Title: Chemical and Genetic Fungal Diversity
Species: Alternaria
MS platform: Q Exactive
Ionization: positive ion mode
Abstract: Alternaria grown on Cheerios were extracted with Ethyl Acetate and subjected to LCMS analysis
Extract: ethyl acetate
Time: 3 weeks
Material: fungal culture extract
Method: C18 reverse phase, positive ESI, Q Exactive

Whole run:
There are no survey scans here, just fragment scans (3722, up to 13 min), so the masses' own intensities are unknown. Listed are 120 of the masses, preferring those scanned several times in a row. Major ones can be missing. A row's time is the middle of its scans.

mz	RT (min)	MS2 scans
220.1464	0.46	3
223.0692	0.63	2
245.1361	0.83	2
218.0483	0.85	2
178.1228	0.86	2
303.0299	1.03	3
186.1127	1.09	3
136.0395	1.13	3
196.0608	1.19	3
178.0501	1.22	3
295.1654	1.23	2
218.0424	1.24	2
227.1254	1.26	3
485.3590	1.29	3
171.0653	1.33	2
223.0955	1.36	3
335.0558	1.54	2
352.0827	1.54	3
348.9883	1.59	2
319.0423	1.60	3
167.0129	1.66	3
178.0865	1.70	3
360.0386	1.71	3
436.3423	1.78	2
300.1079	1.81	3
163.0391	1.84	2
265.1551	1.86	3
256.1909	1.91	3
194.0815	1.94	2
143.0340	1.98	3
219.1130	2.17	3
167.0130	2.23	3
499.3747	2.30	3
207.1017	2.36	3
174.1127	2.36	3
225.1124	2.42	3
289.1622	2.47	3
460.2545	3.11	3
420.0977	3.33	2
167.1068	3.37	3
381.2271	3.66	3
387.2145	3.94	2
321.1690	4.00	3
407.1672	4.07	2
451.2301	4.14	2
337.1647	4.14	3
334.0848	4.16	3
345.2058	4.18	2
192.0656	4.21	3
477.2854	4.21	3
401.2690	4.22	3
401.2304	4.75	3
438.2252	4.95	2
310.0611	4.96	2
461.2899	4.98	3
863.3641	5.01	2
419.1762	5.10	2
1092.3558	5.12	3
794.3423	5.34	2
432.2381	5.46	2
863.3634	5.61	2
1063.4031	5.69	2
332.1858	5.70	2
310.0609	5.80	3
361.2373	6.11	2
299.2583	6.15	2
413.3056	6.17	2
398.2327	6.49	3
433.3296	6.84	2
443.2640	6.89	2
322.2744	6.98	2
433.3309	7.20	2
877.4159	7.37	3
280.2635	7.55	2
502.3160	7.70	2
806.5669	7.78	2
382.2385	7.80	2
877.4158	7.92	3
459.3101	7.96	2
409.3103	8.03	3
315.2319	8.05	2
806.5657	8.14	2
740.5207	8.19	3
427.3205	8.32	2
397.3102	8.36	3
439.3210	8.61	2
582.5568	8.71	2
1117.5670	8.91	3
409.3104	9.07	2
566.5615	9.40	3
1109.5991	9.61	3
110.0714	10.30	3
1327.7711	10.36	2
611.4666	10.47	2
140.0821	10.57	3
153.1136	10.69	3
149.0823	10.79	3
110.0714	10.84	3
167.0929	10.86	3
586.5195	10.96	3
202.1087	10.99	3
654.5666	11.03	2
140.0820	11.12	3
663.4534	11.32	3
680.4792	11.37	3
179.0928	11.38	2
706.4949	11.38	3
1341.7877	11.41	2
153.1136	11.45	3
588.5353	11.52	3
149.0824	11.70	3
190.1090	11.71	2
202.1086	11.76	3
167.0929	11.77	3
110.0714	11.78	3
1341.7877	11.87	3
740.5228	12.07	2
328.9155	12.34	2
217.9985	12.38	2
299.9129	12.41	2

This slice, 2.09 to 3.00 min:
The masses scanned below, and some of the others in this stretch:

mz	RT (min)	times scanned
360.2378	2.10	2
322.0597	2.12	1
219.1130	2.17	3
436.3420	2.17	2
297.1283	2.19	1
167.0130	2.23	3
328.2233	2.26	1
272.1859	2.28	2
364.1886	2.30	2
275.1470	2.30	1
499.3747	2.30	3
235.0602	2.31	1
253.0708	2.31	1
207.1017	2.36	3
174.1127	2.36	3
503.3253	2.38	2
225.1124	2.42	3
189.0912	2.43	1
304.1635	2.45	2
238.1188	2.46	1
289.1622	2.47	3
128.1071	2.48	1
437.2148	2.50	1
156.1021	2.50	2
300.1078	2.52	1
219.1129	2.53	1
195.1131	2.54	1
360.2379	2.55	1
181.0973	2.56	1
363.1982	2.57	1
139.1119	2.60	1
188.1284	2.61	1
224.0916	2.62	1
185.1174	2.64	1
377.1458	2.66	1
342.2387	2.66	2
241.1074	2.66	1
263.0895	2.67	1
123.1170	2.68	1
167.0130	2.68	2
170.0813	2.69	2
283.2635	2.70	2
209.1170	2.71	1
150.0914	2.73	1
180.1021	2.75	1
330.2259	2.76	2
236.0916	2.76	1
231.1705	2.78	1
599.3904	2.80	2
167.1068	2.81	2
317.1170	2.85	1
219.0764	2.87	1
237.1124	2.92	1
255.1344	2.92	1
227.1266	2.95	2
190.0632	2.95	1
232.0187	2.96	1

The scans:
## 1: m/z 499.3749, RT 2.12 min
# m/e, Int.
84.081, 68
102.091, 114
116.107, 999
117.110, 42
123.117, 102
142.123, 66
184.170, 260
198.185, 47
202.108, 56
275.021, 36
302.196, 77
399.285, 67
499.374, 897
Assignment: C27H51N2O6+; most likely C27H50N2O6 as [M+H]+. No structure assigned. Estimated probability 0.95.

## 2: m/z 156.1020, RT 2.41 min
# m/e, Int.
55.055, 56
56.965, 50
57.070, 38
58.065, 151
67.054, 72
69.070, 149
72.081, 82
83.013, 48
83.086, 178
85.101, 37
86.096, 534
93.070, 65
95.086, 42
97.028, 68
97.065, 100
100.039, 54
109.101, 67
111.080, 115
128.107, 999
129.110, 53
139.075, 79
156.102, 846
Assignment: C8H13NO2, [M+H]+: Bemegride or an isomer (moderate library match). O=C1CC(C)(CC)CC(=O)N1. Compound class: Organoheterocyclic compounds / Piperidines.

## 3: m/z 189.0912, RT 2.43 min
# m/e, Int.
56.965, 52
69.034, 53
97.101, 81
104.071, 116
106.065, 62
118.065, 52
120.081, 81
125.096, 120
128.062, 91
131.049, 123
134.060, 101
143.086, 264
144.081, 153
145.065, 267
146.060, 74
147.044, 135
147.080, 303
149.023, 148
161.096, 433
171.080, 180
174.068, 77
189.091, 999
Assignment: Level 4: C12H13O2+.

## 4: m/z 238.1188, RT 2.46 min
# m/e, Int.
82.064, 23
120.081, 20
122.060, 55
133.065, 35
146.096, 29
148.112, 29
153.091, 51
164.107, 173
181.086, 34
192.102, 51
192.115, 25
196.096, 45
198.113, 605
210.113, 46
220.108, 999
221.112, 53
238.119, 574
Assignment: Ion formula probably C11H16N3O3+. Estimated probability 0.51.

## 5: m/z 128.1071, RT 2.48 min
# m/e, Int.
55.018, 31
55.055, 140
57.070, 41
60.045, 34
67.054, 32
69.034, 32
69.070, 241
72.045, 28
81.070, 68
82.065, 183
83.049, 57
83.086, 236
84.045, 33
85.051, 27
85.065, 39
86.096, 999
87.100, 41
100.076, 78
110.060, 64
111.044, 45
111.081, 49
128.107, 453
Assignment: Composition C7H14NO+; not identified further. Estimated probability 1.00.

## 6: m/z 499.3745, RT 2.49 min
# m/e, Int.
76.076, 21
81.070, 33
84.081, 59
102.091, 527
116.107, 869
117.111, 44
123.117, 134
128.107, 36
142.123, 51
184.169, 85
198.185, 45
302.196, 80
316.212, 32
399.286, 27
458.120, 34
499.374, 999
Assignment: C27H51N2O6+; most likely C27H50N2O6 as [M+H]+. No structure assigned. Estimated probability 0.97.

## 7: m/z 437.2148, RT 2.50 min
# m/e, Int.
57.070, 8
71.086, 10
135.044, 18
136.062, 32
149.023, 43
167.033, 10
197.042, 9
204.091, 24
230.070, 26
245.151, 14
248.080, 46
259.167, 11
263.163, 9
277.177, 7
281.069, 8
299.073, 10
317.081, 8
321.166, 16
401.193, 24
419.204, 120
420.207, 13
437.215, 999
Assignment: C21H34NaO8+; most likely C21H34O8 as [M+Na]+. No structure assigned. Estimated probability 0.97.

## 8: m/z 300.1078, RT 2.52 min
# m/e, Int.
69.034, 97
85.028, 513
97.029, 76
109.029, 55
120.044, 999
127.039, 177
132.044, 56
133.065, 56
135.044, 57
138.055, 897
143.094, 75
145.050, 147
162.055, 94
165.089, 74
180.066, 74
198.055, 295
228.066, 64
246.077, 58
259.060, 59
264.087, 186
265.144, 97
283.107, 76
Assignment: Assigned ions: 198.055 C12H8NO2+, 138.055 C7H8NO2+, 120.044 C7H6NO+, 85.028 C4H5O2+. C13H18NO7+; most likely C13H17NO7 as [M+H]+. No structure assigned. Estimated probability 0.97.
Chance of each structure for C13H17NO7 [M+H]+: O=C(O)c1ccccc1NC1OC(CO)C(O)C(O)C1O, p=0.36; anthraniloyl-O-glucose, Nc1ccccc1C(=O)OC1OC(CO)C(O)C(O)C1O, p=0.05; other, p=0.59

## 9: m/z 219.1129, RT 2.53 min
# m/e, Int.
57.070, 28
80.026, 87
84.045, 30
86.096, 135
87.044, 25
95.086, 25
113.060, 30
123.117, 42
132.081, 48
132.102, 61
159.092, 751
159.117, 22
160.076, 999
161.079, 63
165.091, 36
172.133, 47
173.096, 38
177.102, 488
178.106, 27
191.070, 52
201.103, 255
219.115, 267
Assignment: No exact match. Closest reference: C5:0 Serotonin, CCCCC(=O)NCCc1c[nH]c2ccc(O)cc12 ([M+H]+ 261.1598), shifted by -42.0470 (-C3H6). Ion C12H15N2O2+, neutral C12H14N2O2. The scaffold is a hypothesis.

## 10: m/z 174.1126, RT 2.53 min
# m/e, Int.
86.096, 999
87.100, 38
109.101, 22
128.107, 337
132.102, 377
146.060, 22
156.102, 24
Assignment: C8H15NO3, seen as [M+H]+. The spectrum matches N-acetyl-l-leucine, C(CC(C)C)(NC(C)=O)C(=O)O (MSI level 2). Regioisomers cannot be ruled out by MS2. (Organic acids and derivatives > Carboxylic acids and derivatives)

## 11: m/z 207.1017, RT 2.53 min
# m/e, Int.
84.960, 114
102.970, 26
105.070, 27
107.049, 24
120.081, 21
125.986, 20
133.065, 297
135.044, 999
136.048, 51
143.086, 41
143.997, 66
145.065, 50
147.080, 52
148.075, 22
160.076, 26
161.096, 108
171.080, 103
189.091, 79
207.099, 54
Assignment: Assigned ions: 171.080 C12H11O+, 161.096 C11H13O+, 135.044 C8H7O2+, 133.065 C9H9O+. Composition C12H15O3+; not identified further. Estimated probability 1.00.

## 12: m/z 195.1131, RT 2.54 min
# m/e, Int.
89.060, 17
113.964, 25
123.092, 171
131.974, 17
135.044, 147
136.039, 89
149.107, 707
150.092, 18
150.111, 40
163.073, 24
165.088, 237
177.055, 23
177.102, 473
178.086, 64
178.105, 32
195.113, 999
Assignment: Fragment formulas: 177.102 C10H13N2O+, 149.107 C9H13N2+, 135.044 C8H7O2+, 123.092 C7H11N2+. Composition C10H15N2O2+; not identified further. Estimated probability 0.99.
Chance of each structure for C10H14N2O2 [M+H]+: 3-ethyl-4-(1H-imidazol-5-ylmethyl)oxolan-2-one, CCC1C(=O)OCC1Cc1cnc[nH]1, p=0.11; Laccarin, CC(O)=C1C(O)=NC2C1=NCCC2C, p=0.07; 3-(4,5,6,7-tetrahydro-1H-benzimidazol-2-yl)propanoic acid, O=C(O)CCc1nc2c([nH]1)CCCC2, p=0.04; other, p=0.78

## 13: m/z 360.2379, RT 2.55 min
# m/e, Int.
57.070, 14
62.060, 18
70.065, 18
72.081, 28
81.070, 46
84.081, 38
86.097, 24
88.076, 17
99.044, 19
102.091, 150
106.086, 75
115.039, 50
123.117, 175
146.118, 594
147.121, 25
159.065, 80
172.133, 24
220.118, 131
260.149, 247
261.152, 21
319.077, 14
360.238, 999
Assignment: Assigned ions: 260.149 C12H22NO5+, 146.118 C7H16NO2+, 123.117 C9H15+. C18H34NO6+; most likely C18H33NO6 as [M+H]+. No structure assigned. Estimated probability 0.96.
Chance of each structure for C18H33NO6 [M+H]+: COC(=O)CCC(=O)OC1CC(C)(C)N(OCC(C)(C)O)C(C)(C)C1, p=0.04; CC(C)(O)CON1C(C)(C)CC(OC(=O)CCCC(=O)O)CC1(C)C, p=0.03; CC1(C)CC(O)CC(C)(C)N1CCOCCOC(=O)CCCC(=O)O (in silico), p=0.03; other, p=0.90

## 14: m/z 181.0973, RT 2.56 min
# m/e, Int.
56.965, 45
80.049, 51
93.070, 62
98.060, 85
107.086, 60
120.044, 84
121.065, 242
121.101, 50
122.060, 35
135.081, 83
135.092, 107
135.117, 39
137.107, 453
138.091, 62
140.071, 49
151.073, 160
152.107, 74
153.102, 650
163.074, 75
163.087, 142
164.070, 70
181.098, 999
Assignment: Composition C9H13N2O2+; not identified further. Estimated probability 0.99.

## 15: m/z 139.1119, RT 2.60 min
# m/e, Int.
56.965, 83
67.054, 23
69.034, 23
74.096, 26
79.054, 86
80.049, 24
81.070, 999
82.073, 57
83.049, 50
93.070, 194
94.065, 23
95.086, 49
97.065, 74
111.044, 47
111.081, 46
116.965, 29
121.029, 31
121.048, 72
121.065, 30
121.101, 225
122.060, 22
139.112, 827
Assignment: Composition C9H15O+; not identified further. Estimated probability 1.00.

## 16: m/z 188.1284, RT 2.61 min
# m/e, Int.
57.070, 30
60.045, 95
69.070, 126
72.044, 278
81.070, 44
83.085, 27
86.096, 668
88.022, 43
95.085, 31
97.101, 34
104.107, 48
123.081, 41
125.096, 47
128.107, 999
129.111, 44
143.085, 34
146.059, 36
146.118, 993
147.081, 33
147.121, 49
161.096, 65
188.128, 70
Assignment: C9H18NO3+; most likely C9H17NO3 as [M+H]+. No structure assigned. Estimated probability 0.97. Class: Carboxylic acids and derivatives.
Chance of each structure for C9H17NO3 [M+H]+: 5-acetamidopentyl acetate, CC(=O)NCCCCCOC(C)=O, p=0.28; other, p=0.72

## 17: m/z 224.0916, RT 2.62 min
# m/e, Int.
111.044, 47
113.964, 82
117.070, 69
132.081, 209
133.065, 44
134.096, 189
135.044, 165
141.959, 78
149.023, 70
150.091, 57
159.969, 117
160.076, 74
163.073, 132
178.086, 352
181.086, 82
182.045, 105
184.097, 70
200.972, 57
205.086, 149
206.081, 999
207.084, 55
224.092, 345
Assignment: Assigned ions: 206.081 C11H12NO3+, 178.086 C10H12NO2+, 132.081 C9H10N+. C11H14NO4+; most likely C11H13NO4 as [M+H]+. No structure assigned. Estimated probability 0.86.

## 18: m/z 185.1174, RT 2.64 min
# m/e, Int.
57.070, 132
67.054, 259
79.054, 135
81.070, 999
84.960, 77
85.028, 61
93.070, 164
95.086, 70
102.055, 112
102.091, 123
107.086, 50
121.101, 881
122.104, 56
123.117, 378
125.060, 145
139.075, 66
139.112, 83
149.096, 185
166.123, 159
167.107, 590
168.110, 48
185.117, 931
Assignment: C10H17O3+; most likely C10H16O3 as [M+H]+. No structure assigned. Estimated probability 0.93.

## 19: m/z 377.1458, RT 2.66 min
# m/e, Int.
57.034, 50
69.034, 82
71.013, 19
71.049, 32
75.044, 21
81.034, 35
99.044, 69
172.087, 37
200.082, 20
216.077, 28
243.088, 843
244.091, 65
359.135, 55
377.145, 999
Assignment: Fragment formulas: 243.088 C12H11N4O2+, 99.044 C5H7O2+, 69.034 C4H5O+. Putatively Riboflavin (C17H20N4O6, [M+H]+): Cc1cc2nc3c(=O)[nH]c(=O)nc-3n(CC(O)C(O)C(O)CO)c2cc1C. Compound class: Organoheterocyclic compounds > Pteridines and derivatives.

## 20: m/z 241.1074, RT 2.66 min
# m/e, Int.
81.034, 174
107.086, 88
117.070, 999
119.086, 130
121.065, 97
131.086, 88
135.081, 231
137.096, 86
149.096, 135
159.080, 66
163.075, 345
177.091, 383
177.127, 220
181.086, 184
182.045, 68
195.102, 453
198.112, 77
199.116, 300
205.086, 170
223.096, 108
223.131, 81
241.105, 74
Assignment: Assigned ions: 195.102 C11H15O3+, 177.091 C11H13O2+, 163.075 C10H11O2+, 117.070 C9H9+. C12H17O5+; most likely C12H16O5 as [M+H]+. No structure assigned. Estimated probability 0.95.
Chance of each structure for C12H16O5 [M+H]+: 2-carboxyethyl-5-furanpentanoic acid, O=C(O)CCCCc1ccc(CCC(=O)O)o1, p=0.18; 3-methyl-5-carboxypropyl-2-furanpropanoic acid, Cc1cc(CCCC(=O)O)oc1CCC(=O)O, p=0.04; other, p=0.78

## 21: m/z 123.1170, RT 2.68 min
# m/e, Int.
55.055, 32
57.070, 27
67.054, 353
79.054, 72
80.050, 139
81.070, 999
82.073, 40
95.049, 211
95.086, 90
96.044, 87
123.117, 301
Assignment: Fragments: 95.086 C7H11+, 81.070 C6H9+, 79.054 C6H7+, 67.054 C5H7+. Composition C9H15+; not identified further. Estimated probability 1.00.

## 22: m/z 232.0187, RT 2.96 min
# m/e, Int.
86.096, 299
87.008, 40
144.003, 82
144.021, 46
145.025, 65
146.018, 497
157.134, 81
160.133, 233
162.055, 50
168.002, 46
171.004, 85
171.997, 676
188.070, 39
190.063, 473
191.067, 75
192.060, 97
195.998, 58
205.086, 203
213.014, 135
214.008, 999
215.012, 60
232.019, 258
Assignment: Mass differences fit H2O to 214.008, C2H4O2 to 171.997, C3H2O3 to 146.018. No formula scored well. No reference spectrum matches.

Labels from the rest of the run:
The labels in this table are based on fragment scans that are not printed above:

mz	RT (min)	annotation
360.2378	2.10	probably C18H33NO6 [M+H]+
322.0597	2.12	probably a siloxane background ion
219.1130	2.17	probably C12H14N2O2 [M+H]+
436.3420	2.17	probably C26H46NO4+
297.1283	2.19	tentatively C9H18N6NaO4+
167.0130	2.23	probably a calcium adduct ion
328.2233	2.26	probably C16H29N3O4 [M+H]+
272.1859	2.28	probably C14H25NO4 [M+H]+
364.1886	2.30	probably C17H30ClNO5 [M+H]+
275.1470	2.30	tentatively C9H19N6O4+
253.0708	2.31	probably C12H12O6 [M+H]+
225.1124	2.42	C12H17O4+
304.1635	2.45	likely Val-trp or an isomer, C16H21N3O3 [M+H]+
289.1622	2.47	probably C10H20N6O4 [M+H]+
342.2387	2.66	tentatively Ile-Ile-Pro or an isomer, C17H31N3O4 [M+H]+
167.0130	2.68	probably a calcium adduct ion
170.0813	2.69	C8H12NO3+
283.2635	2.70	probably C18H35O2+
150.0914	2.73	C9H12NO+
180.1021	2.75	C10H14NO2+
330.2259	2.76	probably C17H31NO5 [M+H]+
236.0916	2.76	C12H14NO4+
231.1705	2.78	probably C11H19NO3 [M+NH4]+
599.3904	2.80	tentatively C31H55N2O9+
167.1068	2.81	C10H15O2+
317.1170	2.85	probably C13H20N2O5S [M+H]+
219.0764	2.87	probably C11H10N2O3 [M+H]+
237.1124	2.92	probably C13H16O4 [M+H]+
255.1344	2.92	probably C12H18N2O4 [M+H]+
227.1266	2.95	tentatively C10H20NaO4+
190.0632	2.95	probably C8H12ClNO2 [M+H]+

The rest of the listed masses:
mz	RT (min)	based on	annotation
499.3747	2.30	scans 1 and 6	probably C27H50N2O6 [M+H]+
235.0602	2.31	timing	probably [M+H-H2O]+ of the molecule that gives 253.0708 (C12H12O6)
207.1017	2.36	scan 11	C12H15O3+
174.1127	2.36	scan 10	putatively N-acetyl-l-leucine or an isomer, C8H15NO3 [M+H]+
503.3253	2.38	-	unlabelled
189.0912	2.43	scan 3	C12H13O2+
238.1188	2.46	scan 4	tentatively C11H16N3O3+
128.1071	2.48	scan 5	C7H14NO+
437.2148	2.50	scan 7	probably C21H34O8 [M+Na]+
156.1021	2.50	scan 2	tentatively Bemegride or an isomer, C8H13NO2 [M+H]+
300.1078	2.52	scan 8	probably C13H17NO7 [M+H]+
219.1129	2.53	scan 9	probably C12H14N2O2 [M+H]+
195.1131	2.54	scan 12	C10H15N2O2+
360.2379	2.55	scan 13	probably C18H33NO6 [M+H]+
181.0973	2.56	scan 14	C9H13N2O2+
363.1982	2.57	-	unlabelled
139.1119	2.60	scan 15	C9H15O+
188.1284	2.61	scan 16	probably C9H17NO3 [M+H]+
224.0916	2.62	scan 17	probably C11H13NO4 [M+H]+
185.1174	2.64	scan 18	probably C10H16O3 [M+H]+
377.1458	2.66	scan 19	putatively Riboflavin, C17H20N4O6 [M+H]+
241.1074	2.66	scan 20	probably C12H16O5 [M+H]+
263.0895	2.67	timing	probably [M+Na]+ of the molecule that gives 241.1074 (C12H16O5)
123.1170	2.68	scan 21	C9H15+
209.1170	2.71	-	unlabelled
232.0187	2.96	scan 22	unlabelled

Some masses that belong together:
- At 2.31 min, 2 masses probably come from one molecule, C12H12O6: 253.0708 [M+H]+ and 235.0602 [M+H-H2O]+.
- At 2.66 min, 2 masses probably come from one molecule, C12H16O5: 241.1074 [M+H]+ and 263.0895 [M+Na]+.